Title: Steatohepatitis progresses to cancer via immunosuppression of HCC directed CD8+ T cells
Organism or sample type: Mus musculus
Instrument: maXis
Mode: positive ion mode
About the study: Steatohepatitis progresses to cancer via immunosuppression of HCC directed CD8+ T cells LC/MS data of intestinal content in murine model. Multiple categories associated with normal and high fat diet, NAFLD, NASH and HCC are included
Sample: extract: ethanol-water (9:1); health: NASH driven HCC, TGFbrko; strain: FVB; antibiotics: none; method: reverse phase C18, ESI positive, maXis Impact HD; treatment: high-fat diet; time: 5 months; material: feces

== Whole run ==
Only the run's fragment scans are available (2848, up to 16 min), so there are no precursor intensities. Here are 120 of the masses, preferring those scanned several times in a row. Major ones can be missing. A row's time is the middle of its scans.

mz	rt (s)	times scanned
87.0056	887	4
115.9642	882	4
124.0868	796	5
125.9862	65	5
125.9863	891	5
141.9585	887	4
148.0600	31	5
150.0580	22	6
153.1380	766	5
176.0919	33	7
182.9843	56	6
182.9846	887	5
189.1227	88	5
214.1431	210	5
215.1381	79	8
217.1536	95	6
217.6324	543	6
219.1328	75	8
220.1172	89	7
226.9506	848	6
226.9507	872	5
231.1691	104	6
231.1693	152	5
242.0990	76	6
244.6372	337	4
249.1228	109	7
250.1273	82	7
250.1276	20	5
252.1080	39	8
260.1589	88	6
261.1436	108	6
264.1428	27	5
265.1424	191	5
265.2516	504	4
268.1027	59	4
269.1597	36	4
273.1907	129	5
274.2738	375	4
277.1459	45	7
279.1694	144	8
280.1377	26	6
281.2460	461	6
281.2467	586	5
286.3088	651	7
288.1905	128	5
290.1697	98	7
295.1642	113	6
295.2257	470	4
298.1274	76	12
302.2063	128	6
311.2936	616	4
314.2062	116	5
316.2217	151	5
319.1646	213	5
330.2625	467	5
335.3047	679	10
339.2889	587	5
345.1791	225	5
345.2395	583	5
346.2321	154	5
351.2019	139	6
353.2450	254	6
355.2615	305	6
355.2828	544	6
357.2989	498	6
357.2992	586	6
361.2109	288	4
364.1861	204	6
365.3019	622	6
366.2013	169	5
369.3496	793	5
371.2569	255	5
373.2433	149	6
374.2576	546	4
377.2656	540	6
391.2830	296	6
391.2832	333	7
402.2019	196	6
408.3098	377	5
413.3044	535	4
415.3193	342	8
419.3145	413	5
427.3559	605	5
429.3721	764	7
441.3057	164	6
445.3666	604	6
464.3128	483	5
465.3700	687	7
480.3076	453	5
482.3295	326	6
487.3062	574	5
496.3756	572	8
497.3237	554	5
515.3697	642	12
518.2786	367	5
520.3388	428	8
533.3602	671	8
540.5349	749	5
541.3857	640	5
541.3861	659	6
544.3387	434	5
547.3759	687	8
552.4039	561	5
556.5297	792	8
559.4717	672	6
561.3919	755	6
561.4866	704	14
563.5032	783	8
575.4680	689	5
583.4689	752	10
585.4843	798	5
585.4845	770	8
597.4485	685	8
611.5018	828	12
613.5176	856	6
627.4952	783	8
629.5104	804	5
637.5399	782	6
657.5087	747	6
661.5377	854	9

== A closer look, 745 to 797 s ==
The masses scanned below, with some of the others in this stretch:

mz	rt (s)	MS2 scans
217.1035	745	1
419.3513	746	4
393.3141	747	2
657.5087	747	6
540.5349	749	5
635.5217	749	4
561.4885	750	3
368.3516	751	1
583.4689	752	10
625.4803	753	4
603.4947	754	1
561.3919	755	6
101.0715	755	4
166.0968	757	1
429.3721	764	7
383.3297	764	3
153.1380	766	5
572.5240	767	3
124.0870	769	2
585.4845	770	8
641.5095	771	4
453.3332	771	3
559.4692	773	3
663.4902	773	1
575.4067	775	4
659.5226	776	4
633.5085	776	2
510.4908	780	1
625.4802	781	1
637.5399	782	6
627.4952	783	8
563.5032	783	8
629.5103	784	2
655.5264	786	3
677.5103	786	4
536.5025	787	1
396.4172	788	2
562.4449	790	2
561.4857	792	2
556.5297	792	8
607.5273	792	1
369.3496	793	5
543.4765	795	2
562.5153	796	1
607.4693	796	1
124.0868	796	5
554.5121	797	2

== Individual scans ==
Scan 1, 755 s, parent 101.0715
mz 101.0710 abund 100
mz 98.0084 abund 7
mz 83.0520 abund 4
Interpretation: Best ion formula, uncertain: C4H9N2O+.

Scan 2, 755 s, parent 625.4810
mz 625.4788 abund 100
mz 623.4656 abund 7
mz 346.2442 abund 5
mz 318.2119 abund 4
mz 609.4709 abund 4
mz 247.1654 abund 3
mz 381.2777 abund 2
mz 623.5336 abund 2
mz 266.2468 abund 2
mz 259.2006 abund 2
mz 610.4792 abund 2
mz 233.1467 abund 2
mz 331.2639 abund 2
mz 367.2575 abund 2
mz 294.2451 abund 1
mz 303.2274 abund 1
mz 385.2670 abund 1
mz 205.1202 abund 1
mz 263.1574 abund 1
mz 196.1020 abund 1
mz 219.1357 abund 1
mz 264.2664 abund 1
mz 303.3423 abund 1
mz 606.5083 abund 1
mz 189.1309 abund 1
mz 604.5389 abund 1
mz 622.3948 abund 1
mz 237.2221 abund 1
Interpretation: Best ion formula, uncertain: C38H66NaO5+. This ion alone may not settle the call.

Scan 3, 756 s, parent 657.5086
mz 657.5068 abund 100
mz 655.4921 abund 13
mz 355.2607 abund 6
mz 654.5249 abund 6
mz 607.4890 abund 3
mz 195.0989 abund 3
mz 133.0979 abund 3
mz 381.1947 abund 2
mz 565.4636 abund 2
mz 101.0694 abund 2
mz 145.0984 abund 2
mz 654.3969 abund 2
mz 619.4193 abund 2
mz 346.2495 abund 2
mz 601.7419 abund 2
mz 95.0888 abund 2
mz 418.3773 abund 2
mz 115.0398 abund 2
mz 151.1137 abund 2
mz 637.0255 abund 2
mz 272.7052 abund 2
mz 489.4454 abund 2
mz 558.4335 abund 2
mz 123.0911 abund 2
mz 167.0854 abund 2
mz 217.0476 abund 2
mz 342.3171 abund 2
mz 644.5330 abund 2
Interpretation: Best ion formula, uncertain: C39H70NaO6+. This ion alone may not settle the call.

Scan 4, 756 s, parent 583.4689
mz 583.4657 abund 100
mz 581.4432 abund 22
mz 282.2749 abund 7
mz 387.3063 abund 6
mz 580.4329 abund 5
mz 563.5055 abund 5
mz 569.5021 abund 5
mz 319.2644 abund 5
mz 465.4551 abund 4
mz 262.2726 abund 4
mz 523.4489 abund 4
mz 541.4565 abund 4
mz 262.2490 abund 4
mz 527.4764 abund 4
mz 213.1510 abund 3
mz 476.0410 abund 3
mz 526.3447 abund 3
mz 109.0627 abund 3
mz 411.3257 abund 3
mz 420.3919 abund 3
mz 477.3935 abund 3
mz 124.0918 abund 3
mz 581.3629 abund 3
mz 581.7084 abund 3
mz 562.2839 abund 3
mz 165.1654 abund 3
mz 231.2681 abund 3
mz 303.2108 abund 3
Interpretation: Best ion formula, uncertain: C36H64NaO4+. This ion alone may not settle the call.

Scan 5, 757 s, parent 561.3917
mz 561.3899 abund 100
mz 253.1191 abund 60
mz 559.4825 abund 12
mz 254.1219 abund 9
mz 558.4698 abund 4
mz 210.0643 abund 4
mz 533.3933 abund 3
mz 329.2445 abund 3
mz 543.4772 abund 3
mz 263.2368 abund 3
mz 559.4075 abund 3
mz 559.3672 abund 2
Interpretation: Best ion formula, uncertain: C30H58O7P+.
Peak assignments:
  561.3899 = C30H58O7P+ (precursor)
  533.3933 = C29H58O6P+
  263.2368 = C18H31O+
  253.1191 = C10H22O5P+

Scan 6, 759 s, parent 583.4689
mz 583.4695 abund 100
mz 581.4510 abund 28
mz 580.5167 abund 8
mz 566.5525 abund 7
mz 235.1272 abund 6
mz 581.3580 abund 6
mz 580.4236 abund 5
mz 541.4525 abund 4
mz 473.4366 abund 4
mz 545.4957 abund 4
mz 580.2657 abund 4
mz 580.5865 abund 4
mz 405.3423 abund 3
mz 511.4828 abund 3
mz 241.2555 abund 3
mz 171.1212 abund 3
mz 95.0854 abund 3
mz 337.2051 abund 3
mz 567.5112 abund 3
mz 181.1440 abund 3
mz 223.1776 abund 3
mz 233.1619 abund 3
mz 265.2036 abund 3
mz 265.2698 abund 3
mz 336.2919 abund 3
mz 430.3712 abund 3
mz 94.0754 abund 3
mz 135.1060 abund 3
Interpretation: Best ion formula, uncertain: C36H64NaO4+. This ion alone may not settle the call.

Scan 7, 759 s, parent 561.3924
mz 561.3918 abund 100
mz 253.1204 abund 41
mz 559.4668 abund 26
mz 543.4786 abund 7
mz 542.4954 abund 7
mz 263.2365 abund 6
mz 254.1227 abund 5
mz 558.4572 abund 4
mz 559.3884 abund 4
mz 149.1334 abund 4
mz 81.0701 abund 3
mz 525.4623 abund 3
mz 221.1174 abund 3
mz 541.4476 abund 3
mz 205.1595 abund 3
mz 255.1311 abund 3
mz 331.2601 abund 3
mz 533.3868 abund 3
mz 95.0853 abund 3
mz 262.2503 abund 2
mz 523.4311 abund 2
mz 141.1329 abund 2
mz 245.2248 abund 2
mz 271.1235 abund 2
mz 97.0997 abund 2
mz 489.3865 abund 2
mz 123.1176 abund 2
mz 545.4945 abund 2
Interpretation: By mass alone: 149.1334 C11H17+, 95.0853 C7H11+, 81.0701 C6H9+.

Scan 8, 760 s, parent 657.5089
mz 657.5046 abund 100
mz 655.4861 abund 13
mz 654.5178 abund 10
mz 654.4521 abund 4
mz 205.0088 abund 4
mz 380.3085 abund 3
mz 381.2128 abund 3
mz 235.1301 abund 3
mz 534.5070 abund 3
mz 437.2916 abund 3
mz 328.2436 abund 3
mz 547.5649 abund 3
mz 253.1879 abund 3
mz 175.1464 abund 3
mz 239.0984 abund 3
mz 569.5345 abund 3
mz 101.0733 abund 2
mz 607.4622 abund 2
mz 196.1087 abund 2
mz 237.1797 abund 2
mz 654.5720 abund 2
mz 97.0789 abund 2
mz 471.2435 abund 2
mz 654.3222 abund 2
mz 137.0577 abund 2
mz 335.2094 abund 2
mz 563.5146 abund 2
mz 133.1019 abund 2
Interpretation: Best ion formula, uncertain: C39H70NaO6+. This ion alone may not settle the call.

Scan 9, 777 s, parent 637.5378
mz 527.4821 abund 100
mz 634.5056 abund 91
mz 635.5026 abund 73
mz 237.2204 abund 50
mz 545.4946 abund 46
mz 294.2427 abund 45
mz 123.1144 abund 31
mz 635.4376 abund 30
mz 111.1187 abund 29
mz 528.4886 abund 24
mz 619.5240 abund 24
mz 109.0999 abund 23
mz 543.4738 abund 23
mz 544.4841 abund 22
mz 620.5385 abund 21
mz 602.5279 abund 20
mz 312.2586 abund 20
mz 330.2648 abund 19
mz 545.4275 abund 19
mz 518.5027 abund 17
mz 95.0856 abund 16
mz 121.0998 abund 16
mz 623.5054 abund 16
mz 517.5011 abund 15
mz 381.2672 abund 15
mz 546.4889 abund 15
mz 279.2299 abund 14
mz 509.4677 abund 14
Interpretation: The ion is C39H73O6+.
Peak assignments:
  619.5240 = C39H71O5+
  545.4946 = C36H65O3+
  543.4738 = C36H63O3+
  527.4821 = C36H63O2+
  517.5011 = C35H65O2+
  509.4677 = C36H61O+
  279.2299 = C18H31O2+
  237.2204 = C16H29O+
  121.0998 = C9H13+
  109.0999 = C8H13+
  95.0856 = C7H11+

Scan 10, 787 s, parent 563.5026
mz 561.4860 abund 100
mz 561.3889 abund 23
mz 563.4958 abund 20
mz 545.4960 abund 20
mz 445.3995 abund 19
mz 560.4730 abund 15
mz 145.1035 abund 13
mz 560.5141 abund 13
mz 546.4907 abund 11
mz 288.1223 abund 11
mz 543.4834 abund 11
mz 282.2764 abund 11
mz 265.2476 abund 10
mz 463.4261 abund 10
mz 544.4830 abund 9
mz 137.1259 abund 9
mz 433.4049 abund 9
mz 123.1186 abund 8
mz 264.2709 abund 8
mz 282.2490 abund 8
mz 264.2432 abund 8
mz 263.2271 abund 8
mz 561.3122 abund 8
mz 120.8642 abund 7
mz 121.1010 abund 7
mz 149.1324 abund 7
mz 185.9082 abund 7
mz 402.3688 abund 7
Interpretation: Best ion formula, uncertain: C36H67O4+.

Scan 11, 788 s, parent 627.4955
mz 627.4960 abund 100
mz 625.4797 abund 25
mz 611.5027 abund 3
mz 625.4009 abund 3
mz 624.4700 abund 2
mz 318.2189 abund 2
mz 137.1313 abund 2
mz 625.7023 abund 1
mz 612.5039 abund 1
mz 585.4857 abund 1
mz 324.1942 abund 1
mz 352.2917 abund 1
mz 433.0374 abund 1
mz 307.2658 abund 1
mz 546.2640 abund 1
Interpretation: Best ion formula, uncertain: C40H67O5+. This scan alone may not settle the call.

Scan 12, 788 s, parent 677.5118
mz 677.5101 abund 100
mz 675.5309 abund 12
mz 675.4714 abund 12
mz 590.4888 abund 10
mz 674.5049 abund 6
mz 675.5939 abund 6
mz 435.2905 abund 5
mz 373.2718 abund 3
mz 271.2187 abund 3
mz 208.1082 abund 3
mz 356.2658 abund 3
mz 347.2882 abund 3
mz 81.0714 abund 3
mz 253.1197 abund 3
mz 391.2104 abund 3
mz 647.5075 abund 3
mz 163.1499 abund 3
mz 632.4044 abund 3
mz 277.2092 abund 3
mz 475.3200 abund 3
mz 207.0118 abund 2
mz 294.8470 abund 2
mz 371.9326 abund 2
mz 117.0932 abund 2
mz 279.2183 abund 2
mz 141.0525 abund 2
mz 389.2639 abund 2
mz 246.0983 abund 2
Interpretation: The ion is C37H70N2NaO7+. This ion alone may not settle the call.

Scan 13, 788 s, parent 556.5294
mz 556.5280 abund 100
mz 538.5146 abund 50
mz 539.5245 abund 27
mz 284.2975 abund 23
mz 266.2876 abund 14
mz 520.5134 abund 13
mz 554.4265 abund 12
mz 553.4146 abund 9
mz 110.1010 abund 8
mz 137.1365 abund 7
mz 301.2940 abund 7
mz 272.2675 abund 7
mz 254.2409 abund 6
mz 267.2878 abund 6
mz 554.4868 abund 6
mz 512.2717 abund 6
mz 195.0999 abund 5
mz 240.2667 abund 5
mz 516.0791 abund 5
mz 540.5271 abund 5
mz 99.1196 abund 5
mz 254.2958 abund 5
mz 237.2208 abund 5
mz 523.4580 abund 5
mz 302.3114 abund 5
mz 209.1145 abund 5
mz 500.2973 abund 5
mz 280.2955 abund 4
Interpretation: A weak lead: Cer 34:0;O3, C34H69NO4, [M+H]+.

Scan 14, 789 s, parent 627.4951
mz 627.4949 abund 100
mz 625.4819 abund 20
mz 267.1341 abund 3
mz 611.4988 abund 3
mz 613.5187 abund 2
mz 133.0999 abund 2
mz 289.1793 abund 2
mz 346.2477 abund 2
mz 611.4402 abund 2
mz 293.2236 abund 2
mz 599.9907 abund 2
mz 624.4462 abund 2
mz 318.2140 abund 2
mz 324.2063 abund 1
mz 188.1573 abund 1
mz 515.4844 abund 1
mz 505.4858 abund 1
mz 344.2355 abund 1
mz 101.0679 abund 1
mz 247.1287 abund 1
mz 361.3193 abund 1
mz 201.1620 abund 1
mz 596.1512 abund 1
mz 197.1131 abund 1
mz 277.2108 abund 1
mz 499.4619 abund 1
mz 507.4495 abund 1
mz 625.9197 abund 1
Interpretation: Best ion formula, uncertain: C40H67O5+. This scan alone may not settle the call.

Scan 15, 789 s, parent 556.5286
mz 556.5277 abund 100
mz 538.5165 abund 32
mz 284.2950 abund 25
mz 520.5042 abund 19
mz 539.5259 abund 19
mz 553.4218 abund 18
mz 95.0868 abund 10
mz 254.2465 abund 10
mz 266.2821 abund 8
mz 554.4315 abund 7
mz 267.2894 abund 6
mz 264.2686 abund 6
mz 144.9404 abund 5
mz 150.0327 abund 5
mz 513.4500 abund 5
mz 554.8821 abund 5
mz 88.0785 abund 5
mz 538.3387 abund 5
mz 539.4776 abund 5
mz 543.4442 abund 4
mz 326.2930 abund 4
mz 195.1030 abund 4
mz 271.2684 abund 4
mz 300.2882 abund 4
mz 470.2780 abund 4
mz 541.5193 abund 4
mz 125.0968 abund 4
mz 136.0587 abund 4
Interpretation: Ion C34H70NO4+, likely [M+H]+ of C34H69NO4; structure open. Likely class: Sphingolipids.
Peak assignments:
  556.5277 = C34H70NO4+ (precursor)
  538.5165 = C34H68NO3+
  520.5042 = C34H66NO2+
  300.2882 = C18H38NO2+
  284.2950 = C18H38NO+
  266.2821 = C18H36N+
  264.2686 = C18H34N+
  254.2465 = C16H32NO+
  125.0968 = C8H13O+

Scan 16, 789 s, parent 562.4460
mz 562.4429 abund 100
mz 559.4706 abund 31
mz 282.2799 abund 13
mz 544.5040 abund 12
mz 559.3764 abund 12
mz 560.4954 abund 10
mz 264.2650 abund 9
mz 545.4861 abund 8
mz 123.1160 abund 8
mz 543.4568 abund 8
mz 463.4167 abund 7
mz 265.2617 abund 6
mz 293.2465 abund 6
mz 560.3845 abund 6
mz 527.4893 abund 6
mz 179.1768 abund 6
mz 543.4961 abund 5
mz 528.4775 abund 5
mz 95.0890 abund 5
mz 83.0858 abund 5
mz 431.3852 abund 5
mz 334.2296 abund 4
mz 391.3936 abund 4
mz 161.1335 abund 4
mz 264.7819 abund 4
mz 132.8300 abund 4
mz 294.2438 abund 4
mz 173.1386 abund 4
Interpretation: Best ion formula, uncertain: C34H60NO5+.

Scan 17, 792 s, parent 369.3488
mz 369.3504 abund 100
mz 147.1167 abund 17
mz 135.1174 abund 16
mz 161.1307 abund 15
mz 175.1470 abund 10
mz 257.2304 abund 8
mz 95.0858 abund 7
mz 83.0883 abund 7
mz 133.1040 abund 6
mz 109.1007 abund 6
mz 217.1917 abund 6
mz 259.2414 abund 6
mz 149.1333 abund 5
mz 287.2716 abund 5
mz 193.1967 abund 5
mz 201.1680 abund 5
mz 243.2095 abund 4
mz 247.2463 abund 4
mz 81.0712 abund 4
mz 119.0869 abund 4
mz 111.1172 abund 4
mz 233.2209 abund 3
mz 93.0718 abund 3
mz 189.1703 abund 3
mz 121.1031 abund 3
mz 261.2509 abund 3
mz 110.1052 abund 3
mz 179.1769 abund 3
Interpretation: The ion is C27H45+.

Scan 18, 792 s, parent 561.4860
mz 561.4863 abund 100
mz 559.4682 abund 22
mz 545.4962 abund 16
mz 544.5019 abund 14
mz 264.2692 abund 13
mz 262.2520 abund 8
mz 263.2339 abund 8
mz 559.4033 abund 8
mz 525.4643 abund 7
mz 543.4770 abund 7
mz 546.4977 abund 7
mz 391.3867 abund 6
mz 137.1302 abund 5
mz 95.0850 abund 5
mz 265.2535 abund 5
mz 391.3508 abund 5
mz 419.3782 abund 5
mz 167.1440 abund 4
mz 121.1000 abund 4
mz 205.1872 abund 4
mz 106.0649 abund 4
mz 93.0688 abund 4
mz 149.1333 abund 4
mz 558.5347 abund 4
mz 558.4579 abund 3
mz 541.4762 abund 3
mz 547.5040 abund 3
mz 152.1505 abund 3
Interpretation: The ion is C34H66NaO4+. This ion alone may not settle the call.

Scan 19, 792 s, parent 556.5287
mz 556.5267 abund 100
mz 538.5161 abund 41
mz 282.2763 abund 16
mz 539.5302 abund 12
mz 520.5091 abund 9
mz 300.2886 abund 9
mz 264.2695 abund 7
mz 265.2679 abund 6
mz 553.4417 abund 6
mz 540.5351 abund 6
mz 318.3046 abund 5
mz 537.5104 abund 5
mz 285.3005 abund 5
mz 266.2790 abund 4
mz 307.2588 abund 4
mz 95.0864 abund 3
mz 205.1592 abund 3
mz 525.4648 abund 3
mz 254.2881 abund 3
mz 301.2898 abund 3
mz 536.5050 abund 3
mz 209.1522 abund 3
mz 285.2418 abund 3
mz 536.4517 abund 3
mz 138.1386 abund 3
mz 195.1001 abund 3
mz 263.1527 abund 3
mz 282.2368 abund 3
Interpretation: Ion C34H70NO4+, likely [M+H]+ of C34H69NO4; structure open. Likely class: Sphingolipids.
Peak assignments:
  556.5267 = C34H70NO4+ (precursor)
  538.5161 = C34H68NO3+
  520.5091 = C34H66NO2+
  300.2886 = C18H38NO2+
  285.2418 = C17H33O3+
  264.2695 = C18H34N+
  209.1522 = C13H21O2+
  205.1592 = C14H21O+
  95.0864 = C7H11+

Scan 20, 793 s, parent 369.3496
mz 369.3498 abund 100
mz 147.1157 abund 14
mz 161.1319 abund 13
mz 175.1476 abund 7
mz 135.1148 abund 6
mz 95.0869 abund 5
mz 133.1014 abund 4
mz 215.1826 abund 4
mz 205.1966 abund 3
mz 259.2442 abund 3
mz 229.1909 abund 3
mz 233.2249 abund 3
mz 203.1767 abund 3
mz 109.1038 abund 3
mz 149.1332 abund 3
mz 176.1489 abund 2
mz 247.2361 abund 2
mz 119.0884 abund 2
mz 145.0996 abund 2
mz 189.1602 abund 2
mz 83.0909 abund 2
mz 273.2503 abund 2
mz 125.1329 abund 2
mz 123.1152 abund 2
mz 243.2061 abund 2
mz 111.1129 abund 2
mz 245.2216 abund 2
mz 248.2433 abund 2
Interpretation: The ion is C27H45+. This scan alone may not settle the call.

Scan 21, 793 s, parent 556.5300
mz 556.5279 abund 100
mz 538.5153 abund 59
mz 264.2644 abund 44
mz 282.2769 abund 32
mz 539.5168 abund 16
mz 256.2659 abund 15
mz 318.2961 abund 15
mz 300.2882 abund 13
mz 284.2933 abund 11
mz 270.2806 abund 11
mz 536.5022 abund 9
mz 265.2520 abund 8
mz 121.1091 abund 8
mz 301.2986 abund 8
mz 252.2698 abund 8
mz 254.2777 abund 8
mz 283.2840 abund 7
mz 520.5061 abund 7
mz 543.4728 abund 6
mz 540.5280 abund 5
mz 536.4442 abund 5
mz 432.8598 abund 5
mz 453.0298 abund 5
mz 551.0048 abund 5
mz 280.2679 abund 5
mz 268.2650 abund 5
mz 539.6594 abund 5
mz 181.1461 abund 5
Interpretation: Likely the lipid Cer 34:0;O3 (C34H69NO4, [M+H]+).
Peak assignments:
  556.5279 = C34H70NO4+ (precursor)
  538.5153 = C34H68NO3+
  520.5061 = C34H66NO2+
  300.2882 = C18H38NO2+
  284.2933 = C18H38NO+
  282.2769 = C18H36NO+
  270.2806 = C17H36NO+
  268.2650 = C17H34NO+
  265.2520 = C18H33O+
  252.2698 = C17H34N+

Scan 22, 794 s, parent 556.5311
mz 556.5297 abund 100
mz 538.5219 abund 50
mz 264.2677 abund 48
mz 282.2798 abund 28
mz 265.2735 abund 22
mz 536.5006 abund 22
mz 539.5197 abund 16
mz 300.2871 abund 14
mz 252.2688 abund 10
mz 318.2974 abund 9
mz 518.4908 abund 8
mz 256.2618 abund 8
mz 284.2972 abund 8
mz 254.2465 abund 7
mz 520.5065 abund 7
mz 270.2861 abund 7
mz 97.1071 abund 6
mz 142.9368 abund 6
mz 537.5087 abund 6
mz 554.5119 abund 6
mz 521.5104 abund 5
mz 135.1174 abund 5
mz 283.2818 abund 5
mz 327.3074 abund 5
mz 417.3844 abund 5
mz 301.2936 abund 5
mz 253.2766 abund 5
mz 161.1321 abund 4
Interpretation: A weak lead: Cer 34:0;O3, C34H69NO4, [M+H]+.
Peak assignments:
  556.5297 = C34H70NO4+ (precursor)
  538.5219 = C34H68NO3+
  520.5065 = C34H66NO2+
  318.2974 = C18H40NO3+
  300.2871 = C18H38NO2+
  282.2798 = C18H36NO+
  264.2677 = C18H34N+
  256.2618 = C16H34NO+
  254.2465 = C16H32NO+
  252.2688 = C17H34N+
  161.1321 = C12H17+
  135.1174 = C10H15+

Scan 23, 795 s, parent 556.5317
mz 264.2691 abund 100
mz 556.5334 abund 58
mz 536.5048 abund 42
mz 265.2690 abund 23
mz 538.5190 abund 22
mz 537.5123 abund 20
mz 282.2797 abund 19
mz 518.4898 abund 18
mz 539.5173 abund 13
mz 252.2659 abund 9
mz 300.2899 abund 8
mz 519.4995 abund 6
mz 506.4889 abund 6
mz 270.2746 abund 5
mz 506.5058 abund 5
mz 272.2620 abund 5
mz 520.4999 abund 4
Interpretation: Likely the lipid Cer 34:0;O3 (C34H69NO4, [M+H]+).
Peak assignments:
  556.5334 = C34H70NO4+ (precursor)
  538.5190 = C34H68NO3+
  506.4889 = C33H64NO2+
  300.2899 = C18H38NO2+
  282.2797 = C18H36NO+
  264.2691 = C18H34N+

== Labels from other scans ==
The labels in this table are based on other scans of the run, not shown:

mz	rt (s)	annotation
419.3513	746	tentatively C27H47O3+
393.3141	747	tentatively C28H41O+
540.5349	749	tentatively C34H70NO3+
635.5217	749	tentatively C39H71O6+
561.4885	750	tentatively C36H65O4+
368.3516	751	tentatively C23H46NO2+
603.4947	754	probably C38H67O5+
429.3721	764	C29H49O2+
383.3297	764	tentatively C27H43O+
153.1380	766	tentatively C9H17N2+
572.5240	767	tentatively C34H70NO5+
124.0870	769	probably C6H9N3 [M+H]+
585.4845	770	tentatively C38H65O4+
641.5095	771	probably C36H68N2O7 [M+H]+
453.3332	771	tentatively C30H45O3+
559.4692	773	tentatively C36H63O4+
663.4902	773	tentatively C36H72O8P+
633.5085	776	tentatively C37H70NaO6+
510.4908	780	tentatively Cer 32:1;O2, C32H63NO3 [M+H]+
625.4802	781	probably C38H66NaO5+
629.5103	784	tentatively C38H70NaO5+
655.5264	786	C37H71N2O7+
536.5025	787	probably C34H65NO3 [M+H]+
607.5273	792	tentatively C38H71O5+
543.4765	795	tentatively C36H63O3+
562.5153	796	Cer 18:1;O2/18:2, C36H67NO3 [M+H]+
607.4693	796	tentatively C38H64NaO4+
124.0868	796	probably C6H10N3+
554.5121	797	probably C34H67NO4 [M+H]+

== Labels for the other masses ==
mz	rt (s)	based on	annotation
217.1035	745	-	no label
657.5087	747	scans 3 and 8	tentatively C39H70NaO6+
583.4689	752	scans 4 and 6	tentatively C36H64NaO4+
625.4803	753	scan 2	tentatively C38H66NaO5+
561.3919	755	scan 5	tentatively C30H58O7P+
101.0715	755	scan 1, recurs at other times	tentatively C4H9N2O+ (perhaps background, or a peak's tail)
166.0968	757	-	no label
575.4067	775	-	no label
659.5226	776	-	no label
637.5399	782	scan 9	C39H73O6+
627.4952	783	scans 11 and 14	tentatively C40H67O5+
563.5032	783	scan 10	tentatively C36H67O4+
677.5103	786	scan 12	probably C37H70N2NaO7+
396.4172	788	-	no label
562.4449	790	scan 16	tentatively C34H60NO5+
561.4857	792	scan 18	probably C34H66NaO4+
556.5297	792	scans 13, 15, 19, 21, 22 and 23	likely Cer 34:0;O3, C34H69NO4 [M+H]+
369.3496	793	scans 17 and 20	probably C27H45+